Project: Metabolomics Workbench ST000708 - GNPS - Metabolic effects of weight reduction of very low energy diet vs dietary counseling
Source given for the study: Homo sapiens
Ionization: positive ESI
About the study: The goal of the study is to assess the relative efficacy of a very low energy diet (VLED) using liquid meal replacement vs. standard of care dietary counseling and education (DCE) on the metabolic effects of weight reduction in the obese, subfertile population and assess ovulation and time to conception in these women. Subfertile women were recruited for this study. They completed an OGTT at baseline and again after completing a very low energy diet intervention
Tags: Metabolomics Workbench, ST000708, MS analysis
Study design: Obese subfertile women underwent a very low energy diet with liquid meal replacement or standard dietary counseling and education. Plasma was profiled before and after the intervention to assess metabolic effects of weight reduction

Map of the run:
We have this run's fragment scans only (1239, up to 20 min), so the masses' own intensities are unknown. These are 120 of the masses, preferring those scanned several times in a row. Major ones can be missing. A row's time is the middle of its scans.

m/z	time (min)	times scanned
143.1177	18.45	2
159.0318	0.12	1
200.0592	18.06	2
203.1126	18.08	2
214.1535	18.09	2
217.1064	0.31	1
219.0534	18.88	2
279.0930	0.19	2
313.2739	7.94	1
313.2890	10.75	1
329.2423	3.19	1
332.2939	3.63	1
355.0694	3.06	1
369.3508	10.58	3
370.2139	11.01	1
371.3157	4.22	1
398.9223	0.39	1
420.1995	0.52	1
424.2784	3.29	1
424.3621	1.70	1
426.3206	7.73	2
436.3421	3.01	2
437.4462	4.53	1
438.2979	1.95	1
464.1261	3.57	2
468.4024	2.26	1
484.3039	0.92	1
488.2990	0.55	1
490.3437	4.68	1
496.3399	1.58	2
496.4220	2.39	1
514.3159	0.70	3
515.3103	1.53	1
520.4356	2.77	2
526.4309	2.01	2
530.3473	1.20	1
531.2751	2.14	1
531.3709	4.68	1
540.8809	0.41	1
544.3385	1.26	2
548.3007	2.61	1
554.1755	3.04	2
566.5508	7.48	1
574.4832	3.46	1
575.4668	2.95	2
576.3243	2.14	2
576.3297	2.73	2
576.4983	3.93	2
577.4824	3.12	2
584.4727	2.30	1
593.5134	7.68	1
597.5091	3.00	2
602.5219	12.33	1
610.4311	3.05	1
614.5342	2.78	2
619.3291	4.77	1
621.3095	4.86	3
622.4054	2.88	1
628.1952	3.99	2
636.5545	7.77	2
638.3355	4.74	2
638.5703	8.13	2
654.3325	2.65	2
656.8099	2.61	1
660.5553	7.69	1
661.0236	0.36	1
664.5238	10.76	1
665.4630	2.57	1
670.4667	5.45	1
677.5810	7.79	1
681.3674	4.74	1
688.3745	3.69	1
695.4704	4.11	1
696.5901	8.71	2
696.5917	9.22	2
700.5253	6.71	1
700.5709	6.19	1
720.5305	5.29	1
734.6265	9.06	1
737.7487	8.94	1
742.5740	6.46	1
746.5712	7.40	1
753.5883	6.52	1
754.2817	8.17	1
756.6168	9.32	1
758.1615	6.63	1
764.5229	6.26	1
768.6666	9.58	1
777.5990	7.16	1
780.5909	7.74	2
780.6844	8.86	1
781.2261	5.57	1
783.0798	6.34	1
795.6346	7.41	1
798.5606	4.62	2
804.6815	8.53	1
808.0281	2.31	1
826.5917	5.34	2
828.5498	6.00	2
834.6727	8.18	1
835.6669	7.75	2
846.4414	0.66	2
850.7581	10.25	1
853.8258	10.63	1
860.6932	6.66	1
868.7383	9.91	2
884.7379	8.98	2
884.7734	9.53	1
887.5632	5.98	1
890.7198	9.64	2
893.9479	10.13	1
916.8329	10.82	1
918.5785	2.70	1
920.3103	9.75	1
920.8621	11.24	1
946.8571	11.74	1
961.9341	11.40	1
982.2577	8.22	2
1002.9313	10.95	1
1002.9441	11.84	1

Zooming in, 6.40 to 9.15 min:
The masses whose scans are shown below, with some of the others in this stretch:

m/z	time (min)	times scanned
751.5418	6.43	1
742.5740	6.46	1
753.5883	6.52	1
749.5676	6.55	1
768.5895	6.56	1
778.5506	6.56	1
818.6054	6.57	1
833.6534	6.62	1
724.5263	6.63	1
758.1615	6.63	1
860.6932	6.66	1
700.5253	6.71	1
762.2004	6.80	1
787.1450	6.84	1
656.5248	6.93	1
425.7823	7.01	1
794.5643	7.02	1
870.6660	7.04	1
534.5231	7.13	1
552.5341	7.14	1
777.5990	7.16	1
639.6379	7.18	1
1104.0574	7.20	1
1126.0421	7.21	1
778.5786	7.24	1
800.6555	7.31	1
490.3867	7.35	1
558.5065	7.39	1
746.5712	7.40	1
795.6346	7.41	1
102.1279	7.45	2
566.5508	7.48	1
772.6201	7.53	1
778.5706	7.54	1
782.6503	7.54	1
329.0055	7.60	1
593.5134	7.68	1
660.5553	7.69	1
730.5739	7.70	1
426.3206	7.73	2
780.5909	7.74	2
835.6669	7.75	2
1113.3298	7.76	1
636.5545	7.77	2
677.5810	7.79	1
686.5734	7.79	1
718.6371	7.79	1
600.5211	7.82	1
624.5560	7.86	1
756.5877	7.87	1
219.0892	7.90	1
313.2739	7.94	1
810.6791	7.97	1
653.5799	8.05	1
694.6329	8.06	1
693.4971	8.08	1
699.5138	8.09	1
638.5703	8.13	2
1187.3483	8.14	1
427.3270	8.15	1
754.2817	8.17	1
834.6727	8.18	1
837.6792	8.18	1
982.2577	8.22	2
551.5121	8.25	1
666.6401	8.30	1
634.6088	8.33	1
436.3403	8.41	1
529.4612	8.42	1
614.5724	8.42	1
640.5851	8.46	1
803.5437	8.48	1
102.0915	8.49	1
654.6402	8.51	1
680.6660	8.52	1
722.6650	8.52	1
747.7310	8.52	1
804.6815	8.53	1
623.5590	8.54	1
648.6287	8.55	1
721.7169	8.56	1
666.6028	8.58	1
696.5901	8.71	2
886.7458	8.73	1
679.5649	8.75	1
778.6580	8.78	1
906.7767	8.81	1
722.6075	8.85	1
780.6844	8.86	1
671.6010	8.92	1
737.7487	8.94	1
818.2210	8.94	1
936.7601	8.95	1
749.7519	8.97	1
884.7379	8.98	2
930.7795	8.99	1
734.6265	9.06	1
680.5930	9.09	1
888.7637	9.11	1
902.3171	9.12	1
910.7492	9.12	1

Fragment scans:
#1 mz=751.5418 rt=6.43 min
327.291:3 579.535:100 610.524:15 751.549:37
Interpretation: Tentative composition C40H80O10P+.

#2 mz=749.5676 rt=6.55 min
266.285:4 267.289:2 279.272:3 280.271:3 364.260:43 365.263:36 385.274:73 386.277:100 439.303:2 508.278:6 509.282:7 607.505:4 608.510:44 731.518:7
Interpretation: Ranked ion formulas (unconfirmed): C43H77N2O8+, score 0.10. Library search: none.

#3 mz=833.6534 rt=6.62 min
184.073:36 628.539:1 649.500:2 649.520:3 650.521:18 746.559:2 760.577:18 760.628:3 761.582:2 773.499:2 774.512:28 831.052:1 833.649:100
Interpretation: A weak lead: SM 44:6;O2, C49H89N2O6P, [M+H]+. Estimated probability 0.58.

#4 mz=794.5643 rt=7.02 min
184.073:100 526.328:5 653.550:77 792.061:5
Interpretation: Tentative composition C45H81NO8P+. Estimated probability 0.89. Likely class: Glycerophospholipids.

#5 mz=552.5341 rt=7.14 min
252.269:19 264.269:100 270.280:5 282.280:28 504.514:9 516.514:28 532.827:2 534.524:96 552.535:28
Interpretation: ceramide; Cer 18:1;O2/17:0; C35H69NO3; [M+H]+.

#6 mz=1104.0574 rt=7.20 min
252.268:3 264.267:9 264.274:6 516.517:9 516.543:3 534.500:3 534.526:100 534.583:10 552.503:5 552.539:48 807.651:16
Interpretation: Comes out with scan 5, and the two masses fit one molecule, C35H69NO3, as [M+H]+ there and [2M+H]+ here. The ion is then C70H139N2O6+.

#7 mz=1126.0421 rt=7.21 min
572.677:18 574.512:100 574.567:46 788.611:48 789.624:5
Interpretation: Comes out with scan 5, and together they fit one molecule, C35H69NO3, as [M+H]+ there and [2M+Na]+ here. So this ion is probably C70H138N2NaO6+.

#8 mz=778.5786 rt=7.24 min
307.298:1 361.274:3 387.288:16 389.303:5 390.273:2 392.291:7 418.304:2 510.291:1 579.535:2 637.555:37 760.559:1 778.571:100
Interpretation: A weak lead: PE O-40:6, C45H80NO7P, [M+H]+. Estimated probability 0.54.

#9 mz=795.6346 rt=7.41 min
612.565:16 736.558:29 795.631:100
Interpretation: Losses from the precursor: C3H9N to 736.558. C44H89N2NaO6P+; most likely C44H89N2O6P as [M+Na]+. No structure assigned. Estimated probability 0.95. Likely class: Sphingolipids.

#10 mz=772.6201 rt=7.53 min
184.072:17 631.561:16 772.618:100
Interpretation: C44H87NO7P+; most likely C44H86NO7P as [M+H]+. No structure assigned. Estimated probability 0.96.

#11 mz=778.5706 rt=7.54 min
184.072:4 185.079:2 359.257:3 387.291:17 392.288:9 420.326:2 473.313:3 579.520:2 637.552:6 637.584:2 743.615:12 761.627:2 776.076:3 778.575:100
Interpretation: Losses from the precursor: C2H8NO4P to 637.552. The ion is C45H81NO7P+.

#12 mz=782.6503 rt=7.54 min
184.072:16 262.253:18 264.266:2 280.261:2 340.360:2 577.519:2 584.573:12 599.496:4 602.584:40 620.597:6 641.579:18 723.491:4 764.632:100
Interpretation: Losses from the precursor: C6H12O6 to 602.584. The ion is C46H88NO8+.

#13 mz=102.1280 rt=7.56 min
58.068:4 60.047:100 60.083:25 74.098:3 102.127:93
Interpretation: Tentative composition C6H16N+. Much of the strong signal is not assigned to this ion.

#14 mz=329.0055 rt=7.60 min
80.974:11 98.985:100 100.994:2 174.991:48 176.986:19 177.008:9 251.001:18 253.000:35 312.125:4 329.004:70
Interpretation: Ranked ion formulas (unconfirmed): C9H12N2NaO6P2+, score 0.09. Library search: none.

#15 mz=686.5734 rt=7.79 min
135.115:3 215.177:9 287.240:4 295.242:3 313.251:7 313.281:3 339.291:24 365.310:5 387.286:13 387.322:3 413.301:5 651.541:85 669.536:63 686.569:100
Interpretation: Tentative composition C43H76NO5+. This scan alone may not settle the call.

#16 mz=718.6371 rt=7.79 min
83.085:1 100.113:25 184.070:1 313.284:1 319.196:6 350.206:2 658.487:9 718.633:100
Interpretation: Fragments with one fitting formula: 100.113 C6H14N+, 83.085 C6H11+. No formula scored well. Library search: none.

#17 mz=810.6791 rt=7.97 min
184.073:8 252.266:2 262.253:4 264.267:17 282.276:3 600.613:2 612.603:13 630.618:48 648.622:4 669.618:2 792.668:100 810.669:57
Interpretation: Losses from the precursor: H2O to 792.668, C6H12O6 to 630.618. A weak lead: HexCer 42:2;O2, C48H91NO8, [M+H]+. Estimated probability 0.55.

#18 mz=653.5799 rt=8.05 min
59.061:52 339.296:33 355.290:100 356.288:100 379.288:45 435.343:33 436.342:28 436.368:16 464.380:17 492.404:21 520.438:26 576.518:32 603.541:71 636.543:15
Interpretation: Tentative composition C39H77N2O5+. This ion alone may not settle the call.

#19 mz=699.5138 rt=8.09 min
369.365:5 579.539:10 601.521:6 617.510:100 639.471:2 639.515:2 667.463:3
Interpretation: Reads as inorganic or metal-containing ion. Estimated probability 0.80.

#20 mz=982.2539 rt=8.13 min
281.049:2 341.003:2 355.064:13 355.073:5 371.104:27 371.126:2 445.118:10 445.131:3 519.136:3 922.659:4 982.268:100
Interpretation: Reads as siloxane background ion. This scan alone may not settle the call. Estimated probability 0.93.

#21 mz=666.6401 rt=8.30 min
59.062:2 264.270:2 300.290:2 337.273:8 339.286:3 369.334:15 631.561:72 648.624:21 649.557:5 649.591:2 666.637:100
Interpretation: The ion is C42H84NO4+. This scan alone may not settle the call.

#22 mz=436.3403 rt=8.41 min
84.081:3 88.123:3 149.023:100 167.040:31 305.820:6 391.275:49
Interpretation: Tentative composition C26H46NO4+. This scan alone may not settle the call. Estimated probability 0.73.

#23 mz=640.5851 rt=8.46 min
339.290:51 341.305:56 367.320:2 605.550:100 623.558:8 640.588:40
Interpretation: diacylglycerol; DG 18:0_18:1; C39H74O5; [M+NH4]+.

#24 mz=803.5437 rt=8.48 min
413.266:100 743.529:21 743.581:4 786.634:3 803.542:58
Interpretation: Tentative composition C48H76NaO8+. Estimated probability 0.65.

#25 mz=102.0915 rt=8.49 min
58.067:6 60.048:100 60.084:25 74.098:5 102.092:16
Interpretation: Tentative composition C5H12NO+. Much of the strong signal is not assigned to this ion.

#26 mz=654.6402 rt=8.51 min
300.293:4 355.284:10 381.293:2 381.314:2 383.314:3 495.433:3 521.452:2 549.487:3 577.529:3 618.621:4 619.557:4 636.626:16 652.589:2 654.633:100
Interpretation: Losses from the precursor: H2O to 636.626, 2 H2O to 618.621. Ranked ion formulas (unconfirmed): C41H84NO4+, score 0.78. The first would be C41H83NO4 as [M+H]+. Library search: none.

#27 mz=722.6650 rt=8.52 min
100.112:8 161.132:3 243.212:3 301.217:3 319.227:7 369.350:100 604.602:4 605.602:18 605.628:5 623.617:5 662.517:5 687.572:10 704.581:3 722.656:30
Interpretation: Fragments with one fitting formula: 100.112 C6H14N+. Ranked ion formulas (unconfirmed): C45H88NO5+, score 0.80. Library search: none.

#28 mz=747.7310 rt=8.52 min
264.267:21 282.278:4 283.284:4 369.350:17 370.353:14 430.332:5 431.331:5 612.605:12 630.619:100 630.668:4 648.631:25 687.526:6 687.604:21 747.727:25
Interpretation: Ranked ion formulas (unconfirmed): C48H95N2O3+, score 0.12. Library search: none.

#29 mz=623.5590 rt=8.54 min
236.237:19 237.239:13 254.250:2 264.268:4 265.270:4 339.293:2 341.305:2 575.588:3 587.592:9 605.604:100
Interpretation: Comes out with scan 23, and the two masses fit one molecule, C39H74O5, as [M+NH4]+ there and [M+H]+ here. That would make the ion C39H75O5+.

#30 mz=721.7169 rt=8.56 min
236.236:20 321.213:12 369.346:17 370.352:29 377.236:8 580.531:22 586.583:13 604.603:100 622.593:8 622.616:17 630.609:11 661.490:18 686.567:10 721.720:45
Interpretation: Ranked ion formulas (unconfirmed): C46H93N2O3+, score 0.11. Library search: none.

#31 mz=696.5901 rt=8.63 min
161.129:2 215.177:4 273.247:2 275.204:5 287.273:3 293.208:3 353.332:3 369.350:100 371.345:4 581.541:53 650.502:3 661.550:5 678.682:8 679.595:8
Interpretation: Tentative composition C45H78NO4+. Estimated probability 0.62.

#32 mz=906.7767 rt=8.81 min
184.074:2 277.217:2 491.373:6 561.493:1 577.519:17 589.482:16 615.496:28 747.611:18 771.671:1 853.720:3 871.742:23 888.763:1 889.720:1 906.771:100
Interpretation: Losses from the precursor: H2O + NH3 to 871.742. The ion is C55H104NO8+. Estimated probability 0.99. Likely class: Glycerolipids.

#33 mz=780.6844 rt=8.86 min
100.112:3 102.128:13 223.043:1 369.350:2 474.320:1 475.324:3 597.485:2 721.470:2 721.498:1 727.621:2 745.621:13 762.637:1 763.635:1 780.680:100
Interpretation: Fragments with one fitting formula: 102.128 C6H16N+, 100.112 C6H14N+. No formula scored well. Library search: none.

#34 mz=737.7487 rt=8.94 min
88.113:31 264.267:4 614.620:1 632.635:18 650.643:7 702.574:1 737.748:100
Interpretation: Fragments with one fitting formula: 88.113 C5H14N+. Ranked ion formulas (unconfirmed): C47H97N2O3+, score 0.32. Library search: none.

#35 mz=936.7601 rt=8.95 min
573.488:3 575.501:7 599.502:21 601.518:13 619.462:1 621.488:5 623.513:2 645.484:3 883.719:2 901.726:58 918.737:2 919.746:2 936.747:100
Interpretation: Losses from the precursor: H2O + NH3 to 901.726. Tentative composition C59H102NO7+.

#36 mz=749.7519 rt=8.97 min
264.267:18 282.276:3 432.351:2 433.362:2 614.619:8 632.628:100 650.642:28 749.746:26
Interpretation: Ranked ion formulas (unconfirmed): C48H97N2O3+, score 0.09. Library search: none.

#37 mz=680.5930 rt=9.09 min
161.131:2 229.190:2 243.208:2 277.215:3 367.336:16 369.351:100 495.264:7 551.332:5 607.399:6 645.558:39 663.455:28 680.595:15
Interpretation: Losses from the precursor: H2O + NH3 to 645.558. C45H78NO3+; most likely C45H74O3 as [M+NH4]+. No structure assigned. Estimated probability 0.98. Likely class: Steroids and steroid derivatives.

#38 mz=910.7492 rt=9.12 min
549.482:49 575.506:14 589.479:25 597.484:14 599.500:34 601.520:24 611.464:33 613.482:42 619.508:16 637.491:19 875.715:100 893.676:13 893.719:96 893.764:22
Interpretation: Losses from the precursor: NH3 to 893.719, H2O + NH3 to 875.715. The ion is C55H101NNaO7+. This ion alone may not settle the call. Estimated probability 0.95.

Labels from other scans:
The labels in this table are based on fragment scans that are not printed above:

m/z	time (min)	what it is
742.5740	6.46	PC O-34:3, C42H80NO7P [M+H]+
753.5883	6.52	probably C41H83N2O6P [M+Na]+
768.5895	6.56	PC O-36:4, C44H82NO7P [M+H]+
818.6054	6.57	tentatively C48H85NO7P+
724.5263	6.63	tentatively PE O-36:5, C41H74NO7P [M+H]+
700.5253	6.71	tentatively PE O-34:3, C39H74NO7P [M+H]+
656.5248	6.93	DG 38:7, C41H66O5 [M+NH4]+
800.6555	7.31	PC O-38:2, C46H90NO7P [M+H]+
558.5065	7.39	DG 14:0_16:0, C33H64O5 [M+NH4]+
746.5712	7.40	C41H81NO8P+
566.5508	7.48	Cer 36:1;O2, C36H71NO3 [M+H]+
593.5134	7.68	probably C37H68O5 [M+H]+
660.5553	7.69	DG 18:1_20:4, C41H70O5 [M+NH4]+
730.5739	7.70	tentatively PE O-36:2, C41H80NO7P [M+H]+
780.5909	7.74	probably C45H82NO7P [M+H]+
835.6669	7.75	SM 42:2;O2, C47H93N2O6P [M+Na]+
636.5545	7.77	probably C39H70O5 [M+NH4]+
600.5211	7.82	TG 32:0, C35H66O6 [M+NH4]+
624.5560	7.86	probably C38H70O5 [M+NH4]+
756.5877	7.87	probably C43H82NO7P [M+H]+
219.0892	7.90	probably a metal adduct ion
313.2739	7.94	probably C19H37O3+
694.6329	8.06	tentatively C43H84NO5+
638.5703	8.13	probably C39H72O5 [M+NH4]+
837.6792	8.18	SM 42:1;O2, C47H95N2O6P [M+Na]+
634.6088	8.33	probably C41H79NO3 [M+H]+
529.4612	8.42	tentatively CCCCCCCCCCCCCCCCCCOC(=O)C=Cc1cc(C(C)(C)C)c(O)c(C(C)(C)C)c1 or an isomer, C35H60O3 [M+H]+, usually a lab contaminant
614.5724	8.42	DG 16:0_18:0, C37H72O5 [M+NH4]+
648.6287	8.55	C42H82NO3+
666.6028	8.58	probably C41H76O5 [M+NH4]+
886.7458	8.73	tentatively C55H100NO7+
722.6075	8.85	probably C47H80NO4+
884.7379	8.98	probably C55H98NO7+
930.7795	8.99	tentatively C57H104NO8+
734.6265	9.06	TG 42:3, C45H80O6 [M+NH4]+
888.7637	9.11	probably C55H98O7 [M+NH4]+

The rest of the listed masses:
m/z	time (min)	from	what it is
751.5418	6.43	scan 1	tentatively C40H80O10P+
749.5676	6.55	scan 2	unknown
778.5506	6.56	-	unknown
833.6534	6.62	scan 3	tentatively SM 44:6;O2, C49H89N2O6P [M+H]+
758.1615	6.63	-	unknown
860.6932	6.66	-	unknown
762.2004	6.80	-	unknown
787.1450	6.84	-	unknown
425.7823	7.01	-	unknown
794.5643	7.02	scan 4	tentatively C45H81NO8P+
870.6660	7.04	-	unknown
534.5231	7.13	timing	probably [M+H-H2O]+ of the molecule that gives 552.5341 (Cer 18:1;O2/17:0)
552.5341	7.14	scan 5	Cer 18:1;O2/17:0, C35H69NO3 [M+H]+
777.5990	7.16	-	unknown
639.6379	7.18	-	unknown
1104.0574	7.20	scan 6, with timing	probably [2M+H]+ of the molecule that gives 552.5341 (Cer 18:1;O2/17:0)
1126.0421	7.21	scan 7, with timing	probably [2M+Na]+ of the molecule that gives 552.5341 (Cer 18:1;O2/17:0)
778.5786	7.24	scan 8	tentatively PE O-40:6, C45H80NO7P [M+H]+
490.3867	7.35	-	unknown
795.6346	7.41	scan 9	probably C44H89N2O6P [M+Na]+
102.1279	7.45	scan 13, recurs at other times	tentatively C6H16N+ (the spectrum may be mixed) (perhaps background, or a peak's tail)
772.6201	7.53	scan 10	probably C44H86NO7P [M+H]+
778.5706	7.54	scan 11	probably C45H81NO7P+
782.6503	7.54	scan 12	probably C46H88NO8+
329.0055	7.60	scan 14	unknown
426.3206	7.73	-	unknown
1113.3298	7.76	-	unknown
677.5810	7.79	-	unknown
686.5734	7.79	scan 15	tentatively C43H76NO5+
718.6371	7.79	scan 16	unknown
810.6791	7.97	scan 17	tentatively HexCer 42:2;O2, C48H91NO8 [M+H]+
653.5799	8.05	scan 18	tentatively C39H77N2O5+
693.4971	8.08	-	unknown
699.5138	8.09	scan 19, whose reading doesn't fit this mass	unknown
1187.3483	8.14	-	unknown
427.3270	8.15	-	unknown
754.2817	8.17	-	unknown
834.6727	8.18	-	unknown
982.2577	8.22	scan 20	probably a siloxane background ion
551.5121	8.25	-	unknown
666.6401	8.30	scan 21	probably C42H84NO4+
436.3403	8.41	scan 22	tentatively C26H46NO4+
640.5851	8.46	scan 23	DG 18:0_18:1, C39H74O5 [M+NH4]+
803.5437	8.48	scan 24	tentatively C48H76NaO8+
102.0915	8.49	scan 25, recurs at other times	tentatively C5H12NO+ (the spectrum may be mixed) (perhaps background, or a peak's tail)
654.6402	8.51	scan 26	unknown
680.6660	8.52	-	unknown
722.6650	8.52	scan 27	unknown
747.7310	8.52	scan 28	unknown
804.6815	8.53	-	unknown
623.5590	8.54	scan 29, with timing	probably [M+H]+ of the molecule that gives 640.5851 (DG 18:0_18:1)
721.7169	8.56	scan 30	unknown
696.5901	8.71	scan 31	tentatively C45H78NO4+
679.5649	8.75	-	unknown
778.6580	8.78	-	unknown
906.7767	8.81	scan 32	C55H104NO8+
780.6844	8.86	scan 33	unknown
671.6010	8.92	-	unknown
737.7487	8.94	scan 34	unknown
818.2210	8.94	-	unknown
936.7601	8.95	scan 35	tentatively C59H102NO7+
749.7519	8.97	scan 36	unknown
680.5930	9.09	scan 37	probably C45H74O3 [M+NH4]+
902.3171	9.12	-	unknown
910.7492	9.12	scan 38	probably C55H101NNaO7+

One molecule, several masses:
- At 7.14 min, 4 masses probably come from one molecule, Cer 18:1;O2/17:0 (C35H69NO3): 552.5341 [M+H]+, 534.5231 [M+H-H2O]+, 1104.0574 [2M+H]+ and 1126.0421 [2M+Na]+.
- At 8.46 min, 2 masses probably come from one molecule, DG 18:0_18:1 (C39H74O5): 640.5851 [M+NH4]+ and 623.5590 [M+H]+.